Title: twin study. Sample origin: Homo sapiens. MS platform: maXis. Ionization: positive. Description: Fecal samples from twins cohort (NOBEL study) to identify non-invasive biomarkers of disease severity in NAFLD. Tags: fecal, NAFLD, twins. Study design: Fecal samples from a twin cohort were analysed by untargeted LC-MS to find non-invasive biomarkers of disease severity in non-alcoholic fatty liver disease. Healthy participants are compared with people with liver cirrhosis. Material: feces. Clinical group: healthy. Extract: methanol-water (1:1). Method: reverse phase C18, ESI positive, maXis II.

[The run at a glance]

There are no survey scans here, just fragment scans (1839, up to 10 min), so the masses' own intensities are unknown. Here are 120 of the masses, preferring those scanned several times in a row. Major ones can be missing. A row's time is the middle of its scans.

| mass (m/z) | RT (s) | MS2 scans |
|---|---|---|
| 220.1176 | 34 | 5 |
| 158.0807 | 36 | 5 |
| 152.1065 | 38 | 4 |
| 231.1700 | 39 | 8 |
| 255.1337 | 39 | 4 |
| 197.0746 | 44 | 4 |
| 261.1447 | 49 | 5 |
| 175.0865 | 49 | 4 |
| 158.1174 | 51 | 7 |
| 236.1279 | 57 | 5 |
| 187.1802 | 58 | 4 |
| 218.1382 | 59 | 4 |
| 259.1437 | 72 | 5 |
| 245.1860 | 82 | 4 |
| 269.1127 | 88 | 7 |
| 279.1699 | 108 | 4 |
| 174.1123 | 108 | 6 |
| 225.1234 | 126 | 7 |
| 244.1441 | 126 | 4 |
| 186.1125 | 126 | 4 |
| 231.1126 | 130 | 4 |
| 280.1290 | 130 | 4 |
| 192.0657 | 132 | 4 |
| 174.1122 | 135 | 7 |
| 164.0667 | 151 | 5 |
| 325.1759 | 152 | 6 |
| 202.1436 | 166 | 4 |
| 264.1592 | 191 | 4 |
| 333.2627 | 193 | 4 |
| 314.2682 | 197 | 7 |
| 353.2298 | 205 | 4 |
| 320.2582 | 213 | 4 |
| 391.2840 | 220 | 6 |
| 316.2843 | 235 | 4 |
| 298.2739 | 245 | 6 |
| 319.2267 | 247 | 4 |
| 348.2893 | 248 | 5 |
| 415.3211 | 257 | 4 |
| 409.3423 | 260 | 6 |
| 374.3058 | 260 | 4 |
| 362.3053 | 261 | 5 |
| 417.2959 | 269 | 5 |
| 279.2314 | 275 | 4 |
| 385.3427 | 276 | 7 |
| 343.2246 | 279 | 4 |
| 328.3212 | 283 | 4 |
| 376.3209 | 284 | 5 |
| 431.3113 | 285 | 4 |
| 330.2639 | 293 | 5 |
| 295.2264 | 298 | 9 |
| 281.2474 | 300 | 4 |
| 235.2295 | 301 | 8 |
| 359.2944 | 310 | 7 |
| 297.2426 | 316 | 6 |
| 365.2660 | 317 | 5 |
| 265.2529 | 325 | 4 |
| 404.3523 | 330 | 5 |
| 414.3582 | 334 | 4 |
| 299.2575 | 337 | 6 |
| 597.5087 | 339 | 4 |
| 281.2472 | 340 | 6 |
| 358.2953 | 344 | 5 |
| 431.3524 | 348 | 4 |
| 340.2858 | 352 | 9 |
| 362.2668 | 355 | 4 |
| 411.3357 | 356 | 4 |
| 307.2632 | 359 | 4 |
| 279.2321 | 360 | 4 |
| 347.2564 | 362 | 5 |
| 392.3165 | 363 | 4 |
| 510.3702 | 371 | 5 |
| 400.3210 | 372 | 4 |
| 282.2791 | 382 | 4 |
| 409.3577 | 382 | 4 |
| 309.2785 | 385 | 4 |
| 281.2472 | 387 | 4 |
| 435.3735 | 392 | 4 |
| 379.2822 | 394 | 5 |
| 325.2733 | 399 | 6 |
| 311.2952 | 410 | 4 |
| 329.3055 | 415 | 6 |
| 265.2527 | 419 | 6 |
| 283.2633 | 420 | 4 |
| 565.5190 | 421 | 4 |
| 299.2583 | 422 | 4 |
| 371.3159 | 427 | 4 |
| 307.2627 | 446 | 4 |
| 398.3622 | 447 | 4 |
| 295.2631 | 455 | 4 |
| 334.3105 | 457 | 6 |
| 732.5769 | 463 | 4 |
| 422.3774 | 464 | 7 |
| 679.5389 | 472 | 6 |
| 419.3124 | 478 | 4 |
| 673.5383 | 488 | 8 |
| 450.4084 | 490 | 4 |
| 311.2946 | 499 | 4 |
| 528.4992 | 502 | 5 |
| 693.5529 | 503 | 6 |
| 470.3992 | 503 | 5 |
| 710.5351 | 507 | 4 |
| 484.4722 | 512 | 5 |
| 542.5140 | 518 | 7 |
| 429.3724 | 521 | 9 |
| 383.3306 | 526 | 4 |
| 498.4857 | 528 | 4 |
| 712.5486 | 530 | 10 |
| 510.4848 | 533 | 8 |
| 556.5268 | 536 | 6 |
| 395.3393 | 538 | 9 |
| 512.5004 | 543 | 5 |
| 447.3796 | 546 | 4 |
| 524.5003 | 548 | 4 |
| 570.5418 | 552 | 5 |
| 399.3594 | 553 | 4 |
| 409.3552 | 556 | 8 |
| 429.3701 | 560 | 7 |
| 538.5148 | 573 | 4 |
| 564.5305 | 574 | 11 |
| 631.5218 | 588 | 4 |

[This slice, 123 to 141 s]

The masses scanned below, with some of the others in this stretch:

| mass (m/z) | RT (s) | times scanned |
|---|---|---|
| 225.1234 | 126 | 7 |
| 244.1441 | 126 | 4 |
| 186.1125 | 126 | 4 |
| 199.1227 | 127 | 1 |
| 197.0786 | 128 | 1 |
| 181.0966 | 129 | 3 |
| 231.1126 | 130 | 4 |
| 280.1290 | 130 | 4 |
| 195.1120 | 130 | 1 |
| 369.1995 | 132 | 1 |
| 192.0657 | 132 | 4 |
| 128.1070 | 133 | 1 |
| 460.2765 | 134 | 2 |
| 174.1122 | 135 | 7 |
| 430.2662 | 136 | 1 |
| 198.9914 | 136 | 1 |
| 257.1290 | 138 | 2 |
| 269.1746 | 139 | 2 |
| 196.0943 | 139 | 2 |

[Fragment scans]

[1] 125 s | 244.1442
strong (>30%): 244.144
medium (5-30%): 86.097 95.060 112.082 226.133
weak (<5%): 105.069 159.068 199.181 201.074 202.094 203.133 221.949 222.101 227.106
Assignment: C14H18N3O+; most likely C14H17N3O as [M+H]+. No structure assigned. Estimated probability 0.94.
Peaks:
- 86.097: C5H12N+ (loss of C9H6N2O)
- 95.060: C5H7N2+ (loss of C9H11NO)
- 105.069: C8H9+ (loss of C6H9N3O)
- 159.068: C10H9NO+•
- 226.133: C14H16N3+ (loss of H2O)
- 244.144: C14H18N3O+ precursor

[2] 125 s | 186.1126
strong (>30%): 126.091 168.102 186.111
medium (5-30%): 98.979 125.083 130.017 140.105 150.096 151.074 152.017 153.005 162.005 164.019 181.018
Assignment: C9H16NO3+; most likely C9H15NO3 as [M+H]+. No structure assigned. Estimated probability 0.92.
Possible structures for C9H15NO3 [M+H]+ (probability):
- 0.23 Ecgonine, CN1C2CCC1C(C(=O)O)C(O)C2
- 0.10 Otonecine, CN1CC=C(CO)C(=O)C(O)CC1
- 0.06 8-keto-7-aminoperlagonic acid, CC(=O)C(=N)CCCCCC(=O)O
- 0.05 CC1(O)CN2CCCC2C1C(=O)O
- 0.56 none of these
Peaks:
- 126.091: C7H12NO+ (loss of C2H4O2)
- 168.102: C9H14NO2+ (loss of H2O)
- 186.111: C9H16NO3+ precursor

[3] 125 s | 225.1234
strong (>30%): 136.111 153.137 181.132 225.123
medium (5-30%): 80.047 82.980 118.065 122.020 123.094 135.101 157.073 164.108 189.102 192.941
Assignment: Ion formula C11H17N2O3+; adduct and structure open. A better scan would help confirm this.

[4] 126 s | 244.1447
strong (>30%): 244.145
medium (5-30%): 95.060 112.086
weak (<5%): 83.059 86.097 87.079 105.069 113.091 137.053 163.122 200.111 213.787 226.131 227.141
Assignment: C14H18N3O+; most likely C14H17N3O as [M+H]+. No structure assigned. Estimated probability 0.97.
Possible structures for C14H17N3O [M+H]+ (probability):
- 0.22 N-[2-(1H-imidazol-2-yl)ethyl]-3-phenylpropanamide, O=C(CCc1ccccc1)NCCc1ncc[nH]1
- 0.12 N-[2-(1H-imidazol-2-yl)ethyl]-2-(4-methylphenyl)acetamide, Cc1ccc(CC(=O)NCCc2ncc[nH]2)cc1
- 0.06 N-[2-(1H-imidazol-2-yl)ethyl]-2-(3-methylphenyl)acetamide, Cc1cccc(CC(=O)NCCc2ncc[nH]2)c1
- 0.05 N-[2-(1H-imidazol-5-yl)ethyl]-3-phenylpropanamide, O=C(CCc1ccccc1)NCCc1cnc[nH]1
- 0.55 none of these
Peaks:
- 83.059: C4H7N2+ (loss of C10H11NO)
- 86.097: C5H12N+ (loss of C9H6N2O)
- 95.060: C5H7N2+ (loss of C9H11NO)
- 105.069: C8H9+ (loss of C6H9N3O)
- 112.086: C5H10N3+ (loss of C9H8O)
- 163.122: C10H15N2+ (loss of C4H3NO)
- 244.145: C14H18N3O+ precursor

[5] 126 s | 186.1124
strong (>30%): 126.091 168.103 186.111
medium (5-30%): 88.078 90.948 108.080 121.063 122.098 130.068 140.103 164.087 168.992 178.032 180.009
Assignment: C9H16NO3+; most likely C9H15NO3 as [M+H]+. No structure assigned.

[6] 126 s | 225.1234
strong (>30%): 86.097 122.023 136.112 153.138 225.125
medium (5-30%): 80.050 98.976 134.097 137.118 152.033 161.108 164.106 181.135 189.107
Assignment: Mass differences fit CH2O2 + H2O to 161.108. Tentative formulas, best first: C11H17N2O3+ 0.80. The first would be C11H16N2O3 as [M+H]+. Assuming C11H17N2O3+: fragments: 164.106 C10H14NO+, 161.108 C10H13N2+, 153.138 C9H17N2+, 136.112 C9H14N+, 134.097 C9H12N+, 122.023 C6H4NO2+, 86.097 C5H12N+, 80.050 C5H6N+. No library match.

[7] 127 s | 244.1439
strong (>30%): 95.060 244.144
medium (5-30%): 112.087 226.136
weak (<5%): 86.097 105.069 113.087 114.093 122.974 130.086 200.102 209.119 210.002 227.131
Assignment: C14H18N3O+; most likely C14H17N3O as [M+H]+. No structure assigned. A better scan would help confirm this. Estimated probability 0.91.
Peaks:
- 86.097: C5H12N+ (loss of C9H6N2O)
- 95.060: C5H7N2+ (loss of C9H11NO)
- 105.069: C8H9+ (loss of C6H9N3O)
- 112.087: C5H10N3+ (loss of C9H8O)
- 244.144: C14H18N3O+ precursor

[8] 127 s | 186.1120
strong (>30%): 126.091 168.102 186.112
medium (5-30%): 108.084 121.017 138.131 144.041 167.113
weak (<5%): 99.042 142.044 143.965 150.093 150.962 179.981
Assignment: C9H16NO3+; most likely C9H15NO3 as [M+H]+. No structure assigned. A better scan would help confirm this. Estimated probability 0.90.
Possible structures for C9H15NO3 [M+H]+ (probability):
- 0.10 Ecgonine, CN1C2CCC1C(C(=O)O)C(O)C2
- 0.05 Bao gong teng A, CC(=O)OC1CC2NC1CCC2O
- 0.03 CC(=O)OC1CN2CCC1C(O)C2 (in silico)
- 0.82 none of these
Peaks:
- 126.091: C7H12NO+ (loss of C2H4O2)
- 168.102: C9H14NO2+ (loss of H2O)
- 186.112: C9H16NO3+ precursor

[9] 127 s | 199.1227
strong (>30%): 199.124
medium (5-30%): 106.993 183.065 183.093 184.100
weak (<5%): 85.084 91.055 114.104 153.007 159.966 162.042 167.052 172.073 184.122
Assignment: C13H15N2+; most likely C13H14N2 as [M+H]+. No structure assigned.

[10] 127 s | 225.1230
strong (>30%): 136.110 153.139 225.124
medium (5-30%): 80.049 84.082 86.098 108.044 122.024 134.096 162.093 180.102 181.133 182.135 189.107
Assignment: Ion formula probably C11H17N2O3+. A better scan would help confirm this. Estimated probability 0.85.
Peaks:
- 80.049: C5H6N+ (loss of C6H11NO3)
- 84.082: C5H10N+ (loss of C6H7NO3)
- 108.044: C6H6NO+ (loss of C5H11NO2)
- 122.024: C6H4NO2+ (loss of C5H13NO)
- 134.096: C9H12N+ (loss of C2H5NO3)
- 153.139: C9H17N2+ (loss of C2O3)
- 180.102: C10H14NO2+ (loss of CH3NO)
- 181.133: C10H17N2O+ (loss of CO2)
- 225.124: C11H17N2O3+ precursor

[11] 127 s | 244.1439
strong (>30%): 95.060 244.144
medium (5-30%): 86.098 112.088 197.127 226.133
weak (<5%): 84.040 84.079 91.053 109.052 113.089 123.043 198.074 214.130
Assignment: C14H18N3O+; most likely C14H17N3O as [M+H]+. No structure assigned. Estimated probability 0.98.
Peaks:
- 95.060: C5H7N2+ (loss of C9H11NO)
- 123.043: C5H5N3O+•
- 226.133: C14H16N3+ (loss of H2O)
- 244.144: C14H18N3O+ precursor

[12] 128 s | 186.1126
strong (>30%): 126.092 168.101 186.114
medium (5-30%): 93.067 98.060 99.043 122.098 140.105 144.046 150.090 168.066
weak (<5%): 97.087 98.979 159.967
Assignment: Mass differences fit H2O to 168.101, C2H4O2 to 126.092. Tentative formulas, best first: C9H16NO3+ 0.95. The first would be C9H15NO3 as [M+H]+. Assuming C9H16NO3+: fragment formulas: 168.101 C9H14NO2+, 150.090 C9H12NO+, 126.092 C7H12NO+, 99.043 C5H7O2+, 98.060 C5H8NO+. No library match.

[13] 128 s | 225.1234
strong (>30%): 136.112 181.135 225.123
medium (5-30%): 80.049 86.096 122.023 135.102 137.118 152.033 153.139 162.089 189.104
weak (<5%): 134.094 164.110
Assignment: C11H17N2O3+; most likely C11H16N2O3 as [M+H]+. No structure assigned. Estimated probability 0.91.
Possible structures for C11H16N2O3 [M+H]+ (probability):
- 0.12 NCCCCCn1c(C=O)ccc1C(=O)O (in silico)
- 0.88 none of these
Peaks:
- 80.049: C5H6N+ (loss of C6H11NO3)
- 86.096: C5H12N+ (loss of C6H5NO3)
- 122.023: C6H4NO2+ (loss of C5H13NO)
- 136.112: C9H14N+ (loss of C2H3NO3)
- 152.033: C7H6NO3+ (loss of C4H11N)
- 153.139: C9H17N2+ (loss of C2O3)
- 225.123: C11H17N2O3+ precursor

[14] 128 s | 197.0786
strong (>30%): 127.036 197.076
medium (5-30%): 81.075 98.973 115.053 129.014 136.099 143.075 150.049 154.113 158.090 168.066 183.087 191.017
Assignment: By mass alone: 168.066 C8H10NO3+. Formula: undetermined. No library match.

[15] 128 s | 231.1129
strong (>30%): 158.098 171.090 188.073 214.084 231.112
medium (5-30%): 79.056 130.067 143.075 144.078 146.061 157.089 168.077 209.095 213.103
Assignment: Ion formula C13H15N2O2+; adduct and structure open. A better scan would help confirm this.

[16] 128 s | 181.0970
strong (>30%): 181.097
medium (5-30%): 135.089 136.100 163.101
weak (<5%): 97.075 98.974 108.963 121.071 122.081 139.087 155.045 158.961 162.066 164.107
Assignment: Ion formula probably C9H13N2O2+.

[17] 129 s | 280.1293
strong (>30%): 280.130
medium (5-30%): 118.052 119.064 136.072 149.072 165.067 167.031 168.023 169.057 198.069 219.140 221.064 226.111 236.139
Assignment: Mass differences fit CO2 to 236.139. Formula: undetermined. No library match.

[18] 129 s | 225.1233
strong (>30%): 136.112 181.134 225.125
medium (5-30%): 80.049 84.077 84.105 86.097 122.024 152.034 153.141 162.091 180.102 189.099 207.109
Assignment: Mass differences fit CO2 to 181.134, CH3NO to 180.102, C2H8NO4P to 84.105. By mass alone: 136.112 C9H14N+, 86.097 C5H12N+, 80.049 C5H6N+. Commonly read as 86.097 (leucine or isoleucine immonium), though other structures fit. Formula: undetermined. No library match.

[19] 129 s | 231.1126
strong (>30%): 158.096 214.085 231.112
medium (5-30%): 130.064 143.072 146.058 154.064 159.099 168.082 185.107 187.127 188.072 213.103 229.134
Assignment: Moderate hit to Tetrahydroharman-3-carboxylic acid, CC1NC(C(=O)O)Cc2c1[nH]c1ccccc21; C13H14N2O2 as [M+H]+. The formula is firmer than the structure.
Peaks:
- 130.064: C9H8N+ (loss of C4H7NO2)
- 143.072: C10H9N+•
- 154.064: C11H8N+ (loss of C2H7NO2)
- 158.096: C11H12N+ (loss of C2H3NO2)
- 185.107: C12H13N2+ (loss of CH2O2)
- 214.085: C13H12NO2+ (loss of NH3)
- 231.112: C13H15N2O2+ precursor

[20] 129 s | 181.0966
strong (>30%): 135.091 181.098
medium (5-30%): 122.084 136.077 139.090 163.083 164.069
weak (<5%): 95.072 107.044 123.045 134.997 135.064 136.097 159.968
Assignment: Ion formula C9H13N2O2+; adduct and structure open. Estimated probability 0.97.
Peaks:
- 122.084: C7H10N2+•
- 135.091: C8H11N2+ (loss of CH2O2)
- 164.069: C9H10NO2+ (loss of NH3)
- 181.098: C9H13N2O2+ precursor

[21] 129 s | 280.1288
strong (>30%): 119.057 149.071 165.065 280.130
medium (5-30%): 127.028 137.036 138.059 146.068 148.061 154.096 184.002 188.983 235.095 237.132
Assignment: Tentative formulas, best first: C13H18N3O4+ 0.38. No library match.

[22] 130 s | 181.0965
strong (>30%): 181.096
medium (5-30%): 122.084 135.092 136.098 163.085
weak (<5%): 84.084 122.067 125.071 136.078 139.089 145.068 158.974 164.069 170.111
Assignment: Ion formula C9H13N2O2+; adduct and structure open. Estimated probability 0.96.
Peaks:
- 122.084: C7H10N2+•
- 125.071: C6H9N2O+ (loss of C3H4O)
- 135.092: C8H11N2+ (loss of CH2O2)
- 136.098: C8H12N2+•
- 181.096: C9H13N2O2+ precursor

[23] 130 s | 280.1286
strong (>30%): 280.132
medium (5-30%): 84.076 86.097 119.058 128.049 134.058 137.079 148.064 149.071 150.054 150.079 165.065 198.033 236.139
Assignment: Mass differences fit CO2 to 236.139. Tentative formulas, best first: C13H18N3O4+ 0.53. The first would be C13H17N3O4 as [M+H]+. Assuming C13H18N3O4+: fragment formulas: 236.139 C12H18N3O2+, 165.065 C8H9N2O2+, 150.054 C8H8NO2+, 149.071 C8H9N2O+, 128.049 C9H6N+, 86.097 C5H12N+. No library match.

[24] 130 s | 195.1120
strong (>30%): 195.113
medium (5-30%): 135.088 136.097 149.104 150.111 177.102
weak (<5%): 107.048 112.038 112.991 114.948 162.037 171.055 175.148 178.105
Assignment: Ion formula probably C10H15N2O2+. A better scan would help confirm this.

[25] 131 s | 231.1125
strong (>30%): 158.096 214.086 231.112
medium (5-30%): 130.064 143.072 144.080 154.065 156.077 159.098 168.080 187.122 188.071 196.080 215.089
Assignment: Level 3: C13H14N2O2 | [M+H]+ | Tetrahydroharman-3-carboxylic acid or isomer | CC1NC(C(=O)O)Cc2c1[nH]c1ccccc21. (Alkaloids and derivatives / Harmala alkaloids).
Peaks:
- 130.064: C9H8N+ (loss of C4H7NO2)
- 143.072: C10H9N+•
- 144.080: C10H10N+ (loss of C3H5NO2)
- 154.065: C11H8N+ (loss of C2H7NO2)
- 158.096: C11H12N+ (loss of C2H3NO2)
- 168.080: C12H10N+ (loss of CH5NO2)
- 187.122: C12H15N2+ (loss of CO2)
- 188.071: C11H10NO2+ (loss of C2H5N)
- 214.086: C13H12NO2+ (loss of NH3)
- 231.112: C13H15N2O2+ precursor

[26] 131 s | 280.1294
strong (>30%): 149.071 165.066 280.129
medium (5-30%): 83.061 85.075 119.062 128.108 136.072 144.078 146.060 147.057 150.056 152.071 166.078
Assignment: By mass alone: 128.108 C7H14NO+, 85.075 C4H9N2+, 83.061 C4H7N2+. Formula: undetermined. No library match.

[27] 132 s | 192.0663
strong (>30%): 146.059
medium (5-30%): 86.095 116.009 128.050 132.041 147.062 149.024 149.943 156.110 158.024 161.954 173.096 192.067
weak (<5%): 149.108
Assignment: Likely (2-oxo-2,3-dihydro-1H-indol-3-yl)acetic acid, O=C(O)CC1C(O)=Nc2ccccc21 (C10H9NO3, [M+H]+). Estimated probability 0.81. Class: Indoles and derivatives. A better scan would help confirm this.
Possible structures for C10H9NO3 [M+H]+ (probability):
- 0.81 (2-oxo-2,3-dihydro-1H-indol-3-yl)acetic acid, O=C(O)CC1C(O)=Nc2ccccc21
- 0.19 none of these
Peaks:
- 128.050: C9H6N+ (loss of CH2O2 + H2O)
- 146.059: C9H8NO+ (loss of CH2O2)
- 192.067: C10H10NO3+ precursor

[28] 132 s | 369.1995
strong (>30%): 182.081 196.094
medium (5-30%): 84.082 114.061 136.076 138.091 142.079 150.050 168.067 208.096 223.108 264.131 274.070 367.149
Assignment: [2M+Na]+ of C8H15NO3; a weak lead is N-acetyl-l-leucine, CC(=O)NC(CC(C)C)C(=O)O or something close to it. Estimated probability 0.54. Class: Carboxylic acids and derivatives. Another ion of the same compound would help confirm this.
Peaks:
- 84.082: C5H10N+
- 136.076: C8H10NO+
- 138.091: C8H12NO+
- 168.067: C11H8N2+•
- 182.081: C9H12NO3+
- 196.094: C8H15NNaO3+ (loss of C8H15NO3)

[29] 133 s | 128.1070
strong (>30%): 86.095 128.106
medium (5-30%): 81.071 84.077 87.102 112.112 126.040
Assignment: C7H14NO+; most likely C7H13NO as [M+H]+. No structure assigned. Estimated probability 0.93.
Peaks:
- 81.071: C6H9+ (loss of CH5NO)
- 86.095: C5H12N+ (loss of C2H2O)
- 128.106: C7H14NO+ precursor

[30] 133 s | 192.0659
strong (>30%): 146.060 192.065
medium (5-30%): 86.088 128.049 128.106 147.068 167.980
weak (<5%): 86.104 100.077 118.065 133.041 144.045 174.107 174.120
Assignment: C10H10NO3+; most likely C10H9NO3 as [M+H]+. No structure assigned. A better scan would help confirm this. Estimated probability 0.92.
Possible structures for C10H9NO3 [M+H]+ (probability):
- 0.20 (2-oxo-2,3-dihydro-1H-indol-3-yl)acetic acid, O=C(O)CC1C(O)=Nc2ccccc21
- 0.06 3-oxo-2,4-dihydro-1H-quinoline-2-carboxylic acid, O=C(O)C1Nc2ccccc2CC1=O
- 0.03 2-oxo-1,2,3,4-tetrahydroquinoline-4-carboxylic acid, O=C(O)C1CC(O)=Nc2ccccc21
- 0.03 5-hydroxyindole-3-acetic acid, O=C(O)Cc1c[nH]c2ccc(O)cc12
- 0.68 none of these
Peaks:
- 118.065: C8H8N+ (loss of C2H2O3)
- 128.049: C9H6N+ (loss of CH2O2 + H2O)
- 146.060: C9H8NO+ (loss of CH2O2)
- 147.068: C9H9NO+•
- 192.065: C10H10NO3+ precursor

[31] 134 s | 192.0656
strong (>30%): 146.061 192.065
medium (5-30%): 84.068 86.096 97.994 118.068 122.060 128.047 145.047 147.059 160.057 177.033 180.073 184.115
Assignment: Tentatively 5-hydroxyindole-3-acetic acid, O=C(O)Cc1c[nH]c2ccc(O)cc12 (C10H9NO3, [M+H]+). Estimated probability 0.59. Class: Indoles and derivatives. A better scan would help confirm this.
Possible structures for C10H9NO3 [M+H]+ (probability):
- 0.59 5-hydroxyindole-3-acetic acid, O=C(O)Cc1c[nH]c2ccc(O)cc12
- 0.41 none of these
Peaks:
- 122.060: C7H8NO+ (loss of C3H2O2)
- 146.061: C9H8NO+ (loss of CH2O2)
- 192.065: C10H10NO3+ precursor

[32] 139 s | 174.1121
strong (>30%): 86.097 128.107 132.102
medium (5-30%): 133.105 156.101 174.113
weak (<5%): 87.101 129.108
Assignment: Appears at about the same time as scan 28, and the two masses fit one molecule, C8H15NO3, as [2M+Na]+ there and [M+H]+ here. Level 2: N-acetyl-l-leucine | C8H15NO3 | [M+H]+ | CC(=O)NC(CC(C)C)C(=O)O Isomers are not excluded. (Organic acids and derivatives > Carboxylic acids and derivatives).
Peaks:
- 86.097: C5H12N+ (loss of C3H4O3)
- 128.107: C7H14NO+ (loss of CH2O2)
- 132.102: C6H14NO2+ (loss of C2H2O)
- 156.101: C8H14NO2+ (loss of H2O)
- 174.113: C8H16NO3+ precursor

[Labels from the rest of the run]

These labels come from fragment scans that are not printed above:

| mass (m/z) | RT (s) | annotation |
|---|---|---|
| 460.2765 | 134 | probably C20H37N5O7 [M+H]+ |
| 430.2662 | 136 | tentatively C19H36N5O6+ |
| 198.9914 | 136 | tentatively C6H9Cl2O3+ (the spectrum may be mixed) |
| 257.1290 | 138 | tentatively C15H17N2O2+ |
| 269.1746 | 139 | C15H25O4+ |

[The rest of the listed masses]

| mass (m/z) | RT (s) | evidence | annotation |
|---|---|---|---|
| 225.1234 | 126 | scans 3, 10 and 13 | probably C11H16N2O3 [M+H]+ |
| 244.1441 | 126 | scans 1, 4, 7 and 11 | probably C14H17N3O [M+H]+ |
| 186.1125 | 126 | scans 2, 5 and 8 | probably C9H15NO3 [M+H]+ |
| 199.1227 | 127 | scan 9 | probably C13H14N2 [M+H]+ |
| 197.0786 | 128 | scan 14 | unlabelled |
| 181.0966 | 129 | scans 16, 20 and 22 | tentatively C9H13N2O2+ |
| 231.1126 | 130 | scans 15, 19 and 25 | tentatively Tetrahydroharman-3-carboxylic acid or an isomer, C13H14N2O2 [M+H]+ |
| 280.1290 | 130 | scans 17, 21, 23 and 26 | unlabelled |
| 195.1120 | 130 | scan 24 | tentatively C10H15N2O2+ |
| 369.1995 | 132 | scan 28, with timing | probably [2M+Na]+ of the molecule that gives 174.1122 (putatively N-acetyl-l-leucine or an isomer) |
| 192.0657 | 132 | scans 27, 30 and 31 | likely (2-oxo-2,3-dihydro-1H-indol-3-yl)acetic acid, C10H9NO3 [M+H]+ |
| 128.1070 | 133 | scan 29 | probably C7H13NO [M+H]+ |
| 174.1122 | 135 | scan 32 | putatively N-acetyl-l-leucine or an isomer, C8H15NO3 [M+H]+ |
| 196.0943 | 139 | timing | probably [M+Na]+ of the molecule that gives 174.1122 (putatively N-acetyl-l-leucine or an isomer) |

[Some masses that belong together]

- At 135 s, 3 masses probably come from one molecule, putatively N-acetyl-l-leucine or an isomer (C8H15NO3): 174.1122 [M+H]+, 196.0943 [M+Na]+ and 369.1995 [2M+Na]+.